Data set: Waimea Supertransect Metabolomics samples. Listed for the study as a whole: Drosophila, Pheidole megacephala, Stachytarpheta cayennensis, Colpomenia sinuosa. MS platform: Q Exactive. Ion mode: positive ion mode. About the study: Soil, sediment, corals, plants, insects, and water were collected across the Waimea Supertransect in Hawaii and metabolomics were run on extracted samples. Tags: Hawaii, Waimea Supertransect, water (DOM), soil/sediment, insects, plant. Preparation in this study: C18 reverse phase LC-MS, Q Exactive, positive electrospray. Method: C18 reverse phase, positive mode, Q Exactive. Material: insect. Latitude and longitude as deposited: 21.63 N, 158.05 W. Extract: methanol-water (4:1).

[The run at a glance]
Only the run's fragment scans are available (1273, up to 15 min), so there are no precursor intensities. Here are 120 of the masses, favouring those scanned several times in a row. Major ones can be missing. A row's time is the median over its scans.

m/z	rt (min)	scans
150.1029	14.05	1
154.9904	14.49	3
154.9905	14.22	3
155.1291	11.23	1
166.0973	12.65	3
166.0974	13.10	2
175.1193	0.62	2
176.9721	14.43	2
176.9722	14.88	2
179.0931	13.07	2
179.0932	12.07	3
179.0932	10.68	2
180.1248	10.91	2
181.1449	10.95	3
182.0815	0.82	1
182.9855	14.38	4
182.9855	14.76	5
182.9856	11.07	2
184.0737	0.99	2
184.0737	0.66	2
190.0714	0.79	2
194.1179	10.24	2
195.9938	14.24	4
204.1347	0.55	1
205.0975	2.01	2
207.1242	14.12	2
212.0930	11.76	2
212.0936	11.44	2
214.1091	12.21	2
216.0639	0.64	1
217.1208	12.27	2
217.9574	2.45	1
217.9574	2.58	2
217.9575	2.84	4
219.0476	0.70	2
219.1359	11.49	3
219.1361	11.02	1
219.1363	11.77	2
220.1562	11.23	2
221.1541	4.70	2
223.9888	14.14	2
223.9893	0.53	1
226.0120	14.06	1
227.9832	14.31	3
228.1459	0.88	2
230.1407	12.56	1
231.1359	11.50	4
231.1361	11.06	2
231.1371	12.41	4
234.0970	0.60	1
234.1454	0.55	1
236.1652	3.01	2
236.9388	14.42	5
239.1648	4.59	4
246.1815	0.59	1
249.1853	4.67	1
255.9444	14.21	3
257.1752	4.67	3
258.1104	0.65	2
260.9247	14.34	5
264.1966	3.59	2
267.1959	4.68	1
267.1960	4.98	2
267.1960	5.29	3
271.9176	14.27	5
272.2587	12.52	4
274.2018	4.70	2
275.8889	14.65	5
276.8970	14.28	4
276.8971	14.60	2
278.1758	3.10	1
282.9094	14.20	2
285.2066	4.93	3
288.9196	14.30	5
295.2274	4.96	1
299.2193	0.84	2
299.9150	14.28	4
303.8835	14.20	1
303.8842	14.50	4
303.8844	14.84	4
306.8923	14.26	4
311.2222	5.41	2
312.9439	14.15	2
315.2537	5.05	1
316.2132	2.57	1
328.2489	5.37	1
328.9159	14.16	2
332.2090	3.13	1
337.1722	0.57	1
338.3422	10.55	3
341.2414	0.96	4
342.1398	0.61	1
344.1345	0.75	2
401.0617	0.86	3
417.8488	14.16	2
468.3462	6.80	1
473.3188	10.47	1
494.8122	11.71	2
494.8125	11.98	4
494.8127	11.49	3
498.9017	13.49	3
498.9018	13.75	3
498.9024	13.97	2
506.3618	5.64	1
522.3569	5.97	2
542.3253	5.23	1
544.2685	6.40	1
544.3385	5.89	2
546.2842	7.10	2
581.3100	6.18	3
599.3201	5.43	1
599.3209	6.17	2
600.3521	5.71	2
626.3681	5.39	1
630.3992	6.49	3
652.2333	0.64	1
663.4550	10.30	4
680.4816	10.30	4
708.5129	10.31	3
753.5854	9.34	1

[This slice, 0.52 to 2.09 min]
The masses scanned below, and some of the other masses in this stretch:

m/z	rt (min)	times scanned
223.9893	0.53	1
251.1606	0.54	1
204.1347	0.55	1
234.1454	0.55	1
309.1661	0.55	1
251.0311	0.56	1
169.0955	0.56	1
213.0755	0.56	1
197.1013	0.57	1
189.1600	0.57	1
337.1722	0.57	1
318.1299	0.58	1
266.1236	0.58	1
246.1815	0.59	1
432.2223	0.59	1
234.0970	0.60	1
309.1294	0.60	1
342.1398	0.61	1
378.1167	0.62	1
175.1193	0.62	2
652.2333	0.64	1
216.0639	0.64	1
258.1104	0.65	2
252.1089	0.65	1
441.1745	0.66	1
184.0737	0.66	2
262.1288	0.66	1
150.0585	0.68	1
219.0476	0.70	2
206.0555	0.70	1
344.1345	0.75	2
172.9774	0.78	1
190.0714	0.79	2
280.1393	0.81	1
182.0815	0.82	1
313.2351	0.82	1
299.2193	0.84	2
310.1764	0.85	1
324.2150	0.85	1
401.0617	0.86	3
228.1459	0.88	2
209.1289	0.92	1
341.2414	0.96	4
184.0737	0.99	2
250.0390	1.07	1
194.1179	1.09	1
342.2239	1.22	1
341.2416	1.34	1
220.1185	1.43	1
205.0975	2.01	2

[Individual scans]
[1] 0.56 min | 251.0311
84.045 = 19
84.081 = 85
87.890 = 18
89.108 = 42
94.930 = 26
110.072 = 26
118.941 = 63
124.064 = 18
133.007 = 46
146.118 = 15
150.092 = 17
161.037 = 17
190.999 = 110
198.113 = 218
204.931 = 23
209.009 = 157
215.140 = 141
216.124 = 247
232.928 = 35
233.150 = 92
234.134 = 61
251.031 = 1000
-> Not annotated.

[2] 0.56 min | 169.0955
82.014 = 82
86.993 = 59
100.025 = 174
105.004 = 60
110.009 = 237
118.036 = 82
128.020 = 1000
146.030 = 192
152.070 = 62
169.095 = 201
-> Likely magnesium adduct ion: MgC7H15NO2+.

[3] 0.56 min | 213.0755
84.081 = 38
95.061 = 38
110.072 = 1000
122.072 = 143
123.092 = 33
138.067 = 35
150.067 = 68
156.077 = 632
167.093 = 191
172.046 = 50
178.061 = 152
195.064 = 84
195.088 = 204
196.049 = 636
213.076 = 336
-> C6H14KN4O2+; most likely C6H14N4O2 as [M+K]+. No structure assigned. This ion alone may not settle the call.
Annotated peaks: 110.072 C5H8N3+; 122.072 C6H8N3+; 156.077 C6H10N3O2+; 196.049 C6H11KN3O2+ (loss of NH3); 213.076 precursor

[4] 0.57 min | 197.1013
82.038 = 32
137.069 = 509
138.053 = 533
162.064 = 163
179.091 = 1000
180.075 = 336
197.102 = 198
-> Comes out with scan 3, and the two masses fit one molecule, C6H14N4O2, as [M+K]+ there and [M+Na]+ here. Putatively Arginine (C6H14N4O2, [M+Na]+): N=C(N)NCCCC(N)C(=O)O.
Annotated peaks: 137.069 C5H10N2NaO+ (loss of CH4N2O); 138.053 C5H9NNaO2+ (loss of CH5N3); 179.091 C6H12N4NaO+ (loss of H2O); 180.075 C6H11N3NaO2+ (loss of NH3); 197.102 precursor

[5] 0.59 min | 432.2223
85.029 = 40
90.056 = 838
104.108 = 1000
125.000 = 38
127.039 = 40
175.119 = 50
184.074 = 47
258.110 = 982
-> Low-mass fragments fit 104.108 C5H14NO+, 90.056 C3H8NO2+. Possible markers: 104.108 (choline).

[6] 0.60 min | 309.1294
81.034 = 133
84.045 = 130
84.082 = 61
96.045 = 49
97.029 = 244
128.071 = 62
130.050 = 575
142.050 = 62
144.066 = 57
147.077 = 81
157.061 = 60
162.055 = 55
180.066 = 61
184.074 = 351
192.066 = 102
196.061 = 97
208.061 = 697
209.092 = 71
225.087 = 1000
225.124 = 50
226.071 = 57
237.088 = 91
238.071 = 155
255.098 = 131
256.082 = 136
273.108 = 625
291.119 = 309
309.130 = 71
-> Mass differences fit H2O to 291.119, 2 H2O to 273.108, 3 H2O to 255.098. Low-mass fragments fit 157.061 C6H9N2O3+, 147.077 C5H11N2O3+, 142.050 C6H8NO3+, 130.050 C5H8NO3+, 128.071 C6H10NO2+, 97.029 C5H5O2+, 84.082 C5H10N+, 84.045 C4H6NO+, 81.034 C5H5O+.

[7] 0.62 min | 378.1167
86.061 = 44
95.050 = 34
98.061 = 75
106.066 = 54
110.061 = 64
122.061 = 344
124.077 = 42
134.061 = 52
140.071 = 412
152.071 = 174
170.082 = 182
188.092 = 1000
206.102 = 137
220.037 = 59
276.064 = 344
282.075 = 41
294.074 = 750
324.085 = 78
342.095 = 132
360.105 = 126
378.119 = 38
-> Best ion formula, uncertain: C11H25NO11P+.
Annotated peaks: 86.061 C4H8NO+; 98.061 C5H8NO+; 106.066 C7H8N+; 110.061 C6H8NO+; 122.061 C7H8NO+; 124.077 C7H10NO+; 134.061 C8H8NO+; 140.071 C7H10NO2+; 152.071 C8H10NO2+; 170.082 C8H12NO3+; 188.092 C8H14NO4+; 206.102 C8H16NO5+; 276.064 C10H15NO6P+; 282.075 C9H17NO7P+; 294.074 C10H17NO7P+; 324.085 C11H19NO8P+ (loss of 3 H2O); 342.095 C11H21NO9P+ (loss of 2 H2O); 378.119 precursor
Candidates for C11H24NO11P [M+H]+, with the chance of each: O=P(O)(OCCNC1C(O)OC(CO)C(O)C1O)OCC(O)CO (in silico) 15%; other 85%

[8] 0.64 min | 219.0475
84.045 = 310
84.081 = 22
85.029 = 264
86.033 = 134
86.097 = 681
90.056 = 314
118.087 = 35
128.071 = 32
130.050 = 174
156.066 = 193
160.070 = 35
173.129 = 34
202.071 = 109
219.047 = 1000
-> Unassigned.

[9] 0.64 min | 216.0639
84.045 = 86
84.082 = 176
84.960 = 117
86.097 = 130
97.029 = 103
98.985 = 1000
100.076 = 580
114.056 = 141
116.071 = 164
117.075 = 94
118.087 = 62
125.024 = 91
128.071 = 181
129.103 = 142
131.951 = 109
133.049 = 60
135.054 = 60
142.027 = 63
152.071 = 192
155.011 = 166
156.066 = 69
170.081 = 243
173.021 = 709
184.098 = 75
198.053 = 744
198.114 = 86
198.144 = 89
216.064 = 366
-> [M+H]+ of C5H14NO6P, probably glycerol-3-phosphoethanolamine, NCCOP(=O)(O)OCC(O)CO.
Annotated peaks: 84.045 C4H6NO+; 84.082 C5H10N+; 86.097 C5H12N+; 97.029 C5H5O2+; 98.985 H4O4P+; 100.076 C5H10NO+; 114.056 C5H8NO2+; 116.071 C5H10NO2+; 118.087 C5H12NO2+ (loss of H3PO4); 142.027 C2H9NO4P+ (loss of C3H6O2); 155.011 C3H8O5P+ (loss of C2H7NO); 173.021 C3H10O6P+ (loss of C2H5N); 198.053 C5H13NO5P+ (loss of H2O); 216.064 precursor
Candidates for C5H14NO6P [M+H]+, with the chance of each: glycerol-3-phosphoethanolamine, NCCOP(=O)(O)OCC(O)CO 88%; other 12%

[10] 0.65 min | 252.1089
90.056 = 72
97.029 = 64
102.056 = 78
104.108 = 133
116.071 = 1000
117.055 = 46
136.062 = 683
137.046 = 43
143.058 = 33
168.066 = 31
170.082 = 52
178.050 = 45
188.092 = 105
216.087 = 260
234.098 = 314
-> C9H18NO7+; most likely C9H17NO7 as [M+H]+. No structure assigned.
Annotated peaks: 90.056 C3H8NO2+; 97.029 C5H5O2+; 102.056 C4H8NO2+; 104.108 C5H14NO+; 116.071 C5H10NO2+; 117.055 C5H9O3+; 170.082 C8H12NO3+; 188.092 C8H14NO4+ (loss of CH2O2 + H2O); 216.087 C9H14NO5+ (loss of 2 H2O); 234.098 C9H16NO6+ (loss of H2O)
Candidates for C9H17NO7 [M+H]+, with the chance of each: CC(NC(C=O)C(O)C(O)C(O)CO)C(=O)O 12%; other 88%

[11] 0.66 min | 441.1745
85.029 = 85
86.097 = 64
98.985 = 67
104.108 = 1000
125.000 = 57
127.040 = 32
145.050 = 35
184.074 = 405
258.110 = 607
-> Low-mass fragments fit 104.108 C5H14NO+, 86.097 C5H12N+, 85.029 C4H5O2+. Possible markers: 104.108 (choline).

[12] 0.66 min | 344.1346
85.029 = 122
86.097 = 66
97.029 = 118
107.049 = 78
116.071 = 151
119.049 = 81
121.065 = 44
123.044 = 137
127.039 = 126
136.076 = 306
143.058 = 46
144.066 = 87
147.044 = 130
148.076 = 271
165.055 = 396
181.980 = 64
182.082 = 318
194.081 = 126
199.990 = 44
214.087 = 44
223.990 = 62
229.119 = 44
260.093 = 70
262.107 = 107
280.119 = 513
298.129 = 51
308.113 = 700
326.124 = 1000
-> C15H22NO8+; most likely C15H21NO8 as [M+H]+. No structure assigned. Likely class: Carboxylic acids and derivatives.
Annotated peaks: 85.029 C4H5O2+; 86.097 C5H12N+; 97.029 C5H5O2+; 107.049 C7H7O+; 116.071 C5H10NO2+; 119.049 C8H7O+; 121.065 C8H9O+; 123.044 C7H7O2+; 127.039 C6H7O3+; 136.076 C8H10NO+; 144.066 C6H10NO3+; 147.044 C9H7O2+; 148.076 C9H10NO+; 165.055 C9H9O3+; 182.082 C9H12NO3+; 194.081 C10H12NO3+; 214.087 C13H12NO2+; 260.093 C14H14NO4+; 280.119 C14H18NO5+ (loss of CH2O2 + H2O); 298.129 C14H20NO6+ (loss of CH2O2); 326.124 C15H20NO7+ (loss of H2O)
Candidates for C15H21NO8 [M+H]+, with the chance of each: N-(1-deoxy-fructopyranos-1-yl)-tyrosine betaine, O=C(O)C(Cc1ccc(O)cc1)NCC1(O)OCC(O)C(O)C1O 18%; N-Fructosyl tyrosine, O=C(O)C(Cc1ccc(O)cc1)NCC1(O)OC(CO)C(O)C1O 17%; O=C(O)C(Cc1ccc(O)cc1)NCC(=O)C(O)C(O)C(O)CO 3%; other 62%

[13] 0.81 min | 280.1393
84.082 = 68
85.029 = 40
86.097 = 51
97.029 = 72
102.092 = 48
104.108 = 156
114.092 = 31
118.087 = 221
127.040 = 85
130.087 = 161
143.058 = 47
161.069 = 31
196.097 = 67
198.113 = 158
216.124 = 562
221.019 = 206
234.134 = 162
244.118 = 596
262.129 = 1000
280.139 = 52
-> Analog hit: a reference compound | CC(C)CC(NC(C=O)C(O)C(O)C(O)CO)C(=O)O | [M+H]+ | delta -14.0157 | -CH2. (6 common, 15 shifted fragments) Formula C11H21NO7, [M+H]+. The scaffold is a hypothesis.
Annotated peaks: 85.029 C4H5O2+; 86.097 C5H12N+; 97.029 C5H5O2+; 114.092 C6H12NO+; 118.087 C5H12NO2+; 127.040 C6H7O3+; 196.097 C10H14NO3+; 198.113 C10H16NO3+; 216.124 C10H18NO4+ (loss of CH2O2 + H2O); 234.134 C10H20NO5+ (loss of CH2O2); 244.118 C11H18NO5+ (loss of 2 H2O); 262.129 C11H20NO6+ (loss of H2O); 280.139 precursor

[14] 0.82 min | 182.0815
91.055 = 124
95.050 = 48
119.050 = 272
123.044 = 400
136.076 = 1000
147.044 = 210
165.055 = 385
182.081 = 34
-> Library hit: Tyrosine; C9H11NO3; [M+H]+; NC(Cc1ccc(O)cc1)C(=O)O. Belongs to Carboxylic acids and derivatives.
Annotated peaks: 91.055 C7H7+ (loss of C2H5NO3); 95.050 C6H7O+ (loss of C3H5NO2); 119.050 C8H7O+ (loss of CH5NO2); 123.044 C7H7O2+ (loss of C2H5NO); 136.076 C8H10NO+ (loss of CH2O2); 147.044 C9H7O2+ (loss of H2O + NH3); 165.055 C9H9O3+ (loss of NH3); 182.081 precursor

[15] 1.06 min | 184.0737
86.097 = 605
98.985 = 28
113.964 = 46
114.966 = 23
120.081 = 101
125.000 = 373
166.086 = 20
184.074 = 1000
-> C5H15NO4P, seen as [M]+; assigned to Phosphocholine, C[N+](C)(C)CCOP(=O)([O-])O.
Annotated peaks: 86.097 C5H12N+ (loss of H3PO4); 98.985 H4O4P+ (loss of C5H11N); 125.000 C2H6O4P+ (loss of C3H9N); 184.074 precursor
Candidates for C5H14NO4P [M]+, with the chance of each: Phosphocholine, C[N+](C)(C)CCOP(=O)([O-])O 93%; other 7%

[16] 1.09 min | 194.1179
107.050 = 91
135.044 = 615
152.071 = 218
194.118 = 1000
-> The ion is C11H16NO2+.
Annotated peaks: 107.050 C7H7O+ (loss of C4H9NO); 135.044 C8H7O2+ (loss of C3H9N); 152.071 C8H10NO2+ (loss of C3H6); 194.118 precursor
Candidates for C11H16NO2 [M]+, with the chance of each: (4-carboxyphenyl)methyl-trimethylazanium, C[N+](C)(C)Cc1ccc(C(=O)O)cc1 15%; C[N+](C)(C)CC(=O)c1ccc(O)cc1 (in silico) 7%; other 78%

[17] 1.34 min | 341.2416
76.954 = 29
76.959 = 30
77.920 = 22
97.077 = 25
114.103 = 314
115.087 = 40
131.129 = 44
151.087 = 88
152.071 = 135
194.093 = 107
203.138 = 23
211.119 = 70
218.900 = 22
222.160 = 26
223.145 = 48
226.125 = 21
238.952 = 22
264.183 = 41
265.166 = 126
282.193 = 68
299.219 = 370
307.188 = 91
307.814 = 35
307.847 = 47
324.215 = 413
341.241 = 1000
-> C14H29N8O2+; most likely C14H28N8O2 as [M+H]+. No structure assigned.
Annotated peaks: 97.077 C5H9N2+; 114.103 C5H12N3+; 115.087 C5H11N2O+; 131.129 C5H15N4+; 151.087 C8H11N2O+; 152.071 C8H10NO2+; 194.093 C9H12N3O2+; 211.119 C9H15N4O2+; 264.183 C13H22N5O+ (loss of CH7N3O); 282.193 C13H24N5O2+ (loss of CH5N3); 299.219 C13H27N6O2+ (loss of CH2N2); 324.215 C14H26N7O2+ (loss of NH3); 341.241 precursor

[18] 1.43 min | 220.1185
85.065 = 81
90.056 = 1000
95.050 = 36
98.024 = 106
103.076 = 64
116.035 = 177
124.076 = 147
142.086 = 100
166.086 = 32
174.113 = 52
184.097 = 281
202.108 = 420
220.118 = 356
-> [M+H]+ of pantothenic acid (C9H17NO5); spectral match. CC(C)(CO)C(O)C(=O)NCCC(=O)O.
Annotated peaks: 85.065 C5H9O+; 90.056 C3H8NO2+; 95.050 C6H7O+; 98.024 C4H4NO2+; 103.076 C5H11O2+ from *C(O)C(C)(C)CO; 116.035 C4H6NO3+ from *C(=O)NCCC(=O)O; 124.076 C7H10NO+; 142.086 C7H12NO2+ (loss of C2H6O3); 166.086 C9H12NO2+ (loss of 3 H2O); 174.113 C8H16NO3+ (loss of CH2O2); 184.097 C9H14NO3+ (loss of 2 H2O); 202.108 C9H16NO4+ (loss of H2O); 220.118 precursor

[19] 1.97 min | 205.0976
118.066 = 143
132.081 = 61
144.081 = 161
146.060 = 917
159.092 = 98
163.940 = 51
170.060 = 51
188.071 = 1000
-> Level 2: Tryptophan | C11H12N2O2 | [M+H]+ | NC(Cc1c[nH]c2ccccc12)C(=O)O The spectrum does not separate it from O=C(O)CNCc1c[nH]c2ccccc12.
Annotated peaks: 118.066 C8H8N+ (loss of C3H5NO2); 132.081 C9H10N+ (loss of C2H3NO2); 144.081 C10H10N+ (loss of CH3NO2); 146.060 C9H8NO+ (loss of C2H5NO); 159.092 C10H11N2+ (loss of CH2O2); 170.060 C11H8NO+ (loss of H2O + NH3); 188.071 C11H10NO2+ (loss of NH3)

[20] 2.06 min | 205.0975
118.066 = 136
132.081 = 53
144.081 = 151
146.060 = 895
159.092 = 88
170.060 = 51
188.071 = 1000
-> [M+H]+, C11H12N2O2, NC(Cc1c[nH]c2ccccc12)C(=O)O, Tryptophan [level 2] Could also be O=C(O)CNCc1c[nH]c2ccccc12. Class: Organoheterocyclic compounds > Indoles and derivatives.
Annotated peaks: 118.066 C8H8N+ (loss of C3H5NO2); 132.081 C9H10N+ (loss of C2H3NO2); 144.081 C10H10N+ (loss of CH3NO2); 146.060 C9H8NO+ (loss of C2H5NO); 159.092 C10H11N2+ (loss of CH2O2); 170.060 C11H8NO+ (loss of H2O + NH3); 188.071 C11H10NO2+ (loss of NH3)

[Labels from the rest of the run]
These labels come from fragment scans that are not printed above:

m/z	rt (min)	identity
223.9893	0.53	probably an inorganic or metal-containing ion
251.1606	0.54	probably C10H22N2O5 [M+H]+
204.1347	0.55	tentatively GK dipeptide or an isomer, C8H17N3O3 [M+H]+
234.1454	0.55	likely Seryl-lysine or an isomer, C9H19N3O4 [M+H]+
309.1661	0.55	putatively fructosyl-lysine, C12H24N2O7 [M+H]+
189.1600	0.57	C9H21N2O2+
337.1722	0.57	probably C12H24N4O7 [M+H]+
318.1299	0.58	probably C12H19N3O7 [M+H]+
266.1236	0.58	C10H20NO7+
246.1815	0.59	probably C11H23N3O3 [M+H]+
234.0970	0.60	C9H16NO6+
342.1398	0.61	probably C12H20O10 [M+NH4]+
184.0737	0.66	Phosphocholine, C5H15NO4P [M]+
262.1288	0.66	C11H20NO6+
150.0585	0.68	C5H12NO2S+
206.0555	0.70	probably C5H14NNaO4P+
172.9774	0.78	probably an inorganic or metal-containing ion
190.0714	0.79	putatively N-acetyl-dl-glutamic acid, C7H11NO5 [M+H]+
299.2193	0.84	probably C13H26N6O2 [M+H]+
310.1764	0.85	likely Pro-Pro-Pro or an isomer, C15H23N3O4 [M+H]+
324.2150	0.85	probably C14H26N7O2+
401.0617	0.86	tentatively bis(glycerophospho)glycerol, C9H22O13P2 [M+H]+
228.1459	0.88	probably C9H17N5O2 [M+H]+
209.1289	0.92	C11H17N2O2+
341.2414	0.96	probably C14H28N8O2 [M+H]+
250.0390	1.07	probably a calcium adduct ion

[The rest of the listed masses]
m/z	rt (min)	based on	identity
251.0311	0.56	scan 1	not assigned
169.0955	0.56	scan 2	probably a magnesium adduct ion
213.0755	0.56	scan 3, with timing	probably [M+K]+ of the molecule that gives 197.1013 (putatively Arginine)
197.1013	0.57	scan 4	putatively Arginine, C6H14N4O2 [M+Na]+
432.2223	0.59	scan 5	not assigned
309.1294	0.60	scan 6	not assigned
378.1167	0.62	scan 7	tentatively C11H25NO11P+
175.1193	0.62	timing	probably [M+H]+ of the molecule that gives 197.1013 (putatively Arginine)
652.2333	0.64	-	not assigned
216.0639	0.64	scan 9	likely glycerol-3-phosphoethanolamine, C5H14NO6P [M+H]+
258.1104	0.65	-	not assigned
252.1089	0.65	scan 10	probably C9H17NO7 [M+H]+
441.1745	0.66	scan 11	not assigned
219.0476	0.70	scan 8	not assigned
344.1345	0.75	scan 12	probably C15H21NO8 [M+H]+
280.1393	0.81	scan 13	probably C11H21NO7 [M+H]+
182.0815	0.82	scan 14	putatively Tyrosine, C9H11NO3 [M+H]+
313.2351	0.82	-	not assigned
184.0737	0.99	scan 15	Phosphocholine, C5H15NO4P [M]+
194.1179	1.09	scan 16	C11H16NO2+
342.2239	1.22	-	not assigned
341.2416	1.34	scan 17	probably C14H28N8O2 [M+H]+
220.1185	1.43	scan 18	putatively pantothenic acid, C9H17NO5 [M+H]+
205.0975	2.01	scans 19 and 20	putatively Tryptophan or an isomer, C11H12N2O2 [M+H]+

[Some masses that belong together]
- At 0.57 min, 3 masses probably come from one molecule, putatively Arginine (C6H14N4O2): 197.1013 [M+Na]+, 175.1193 [M+H]+ and 213.0755 [M+K]+.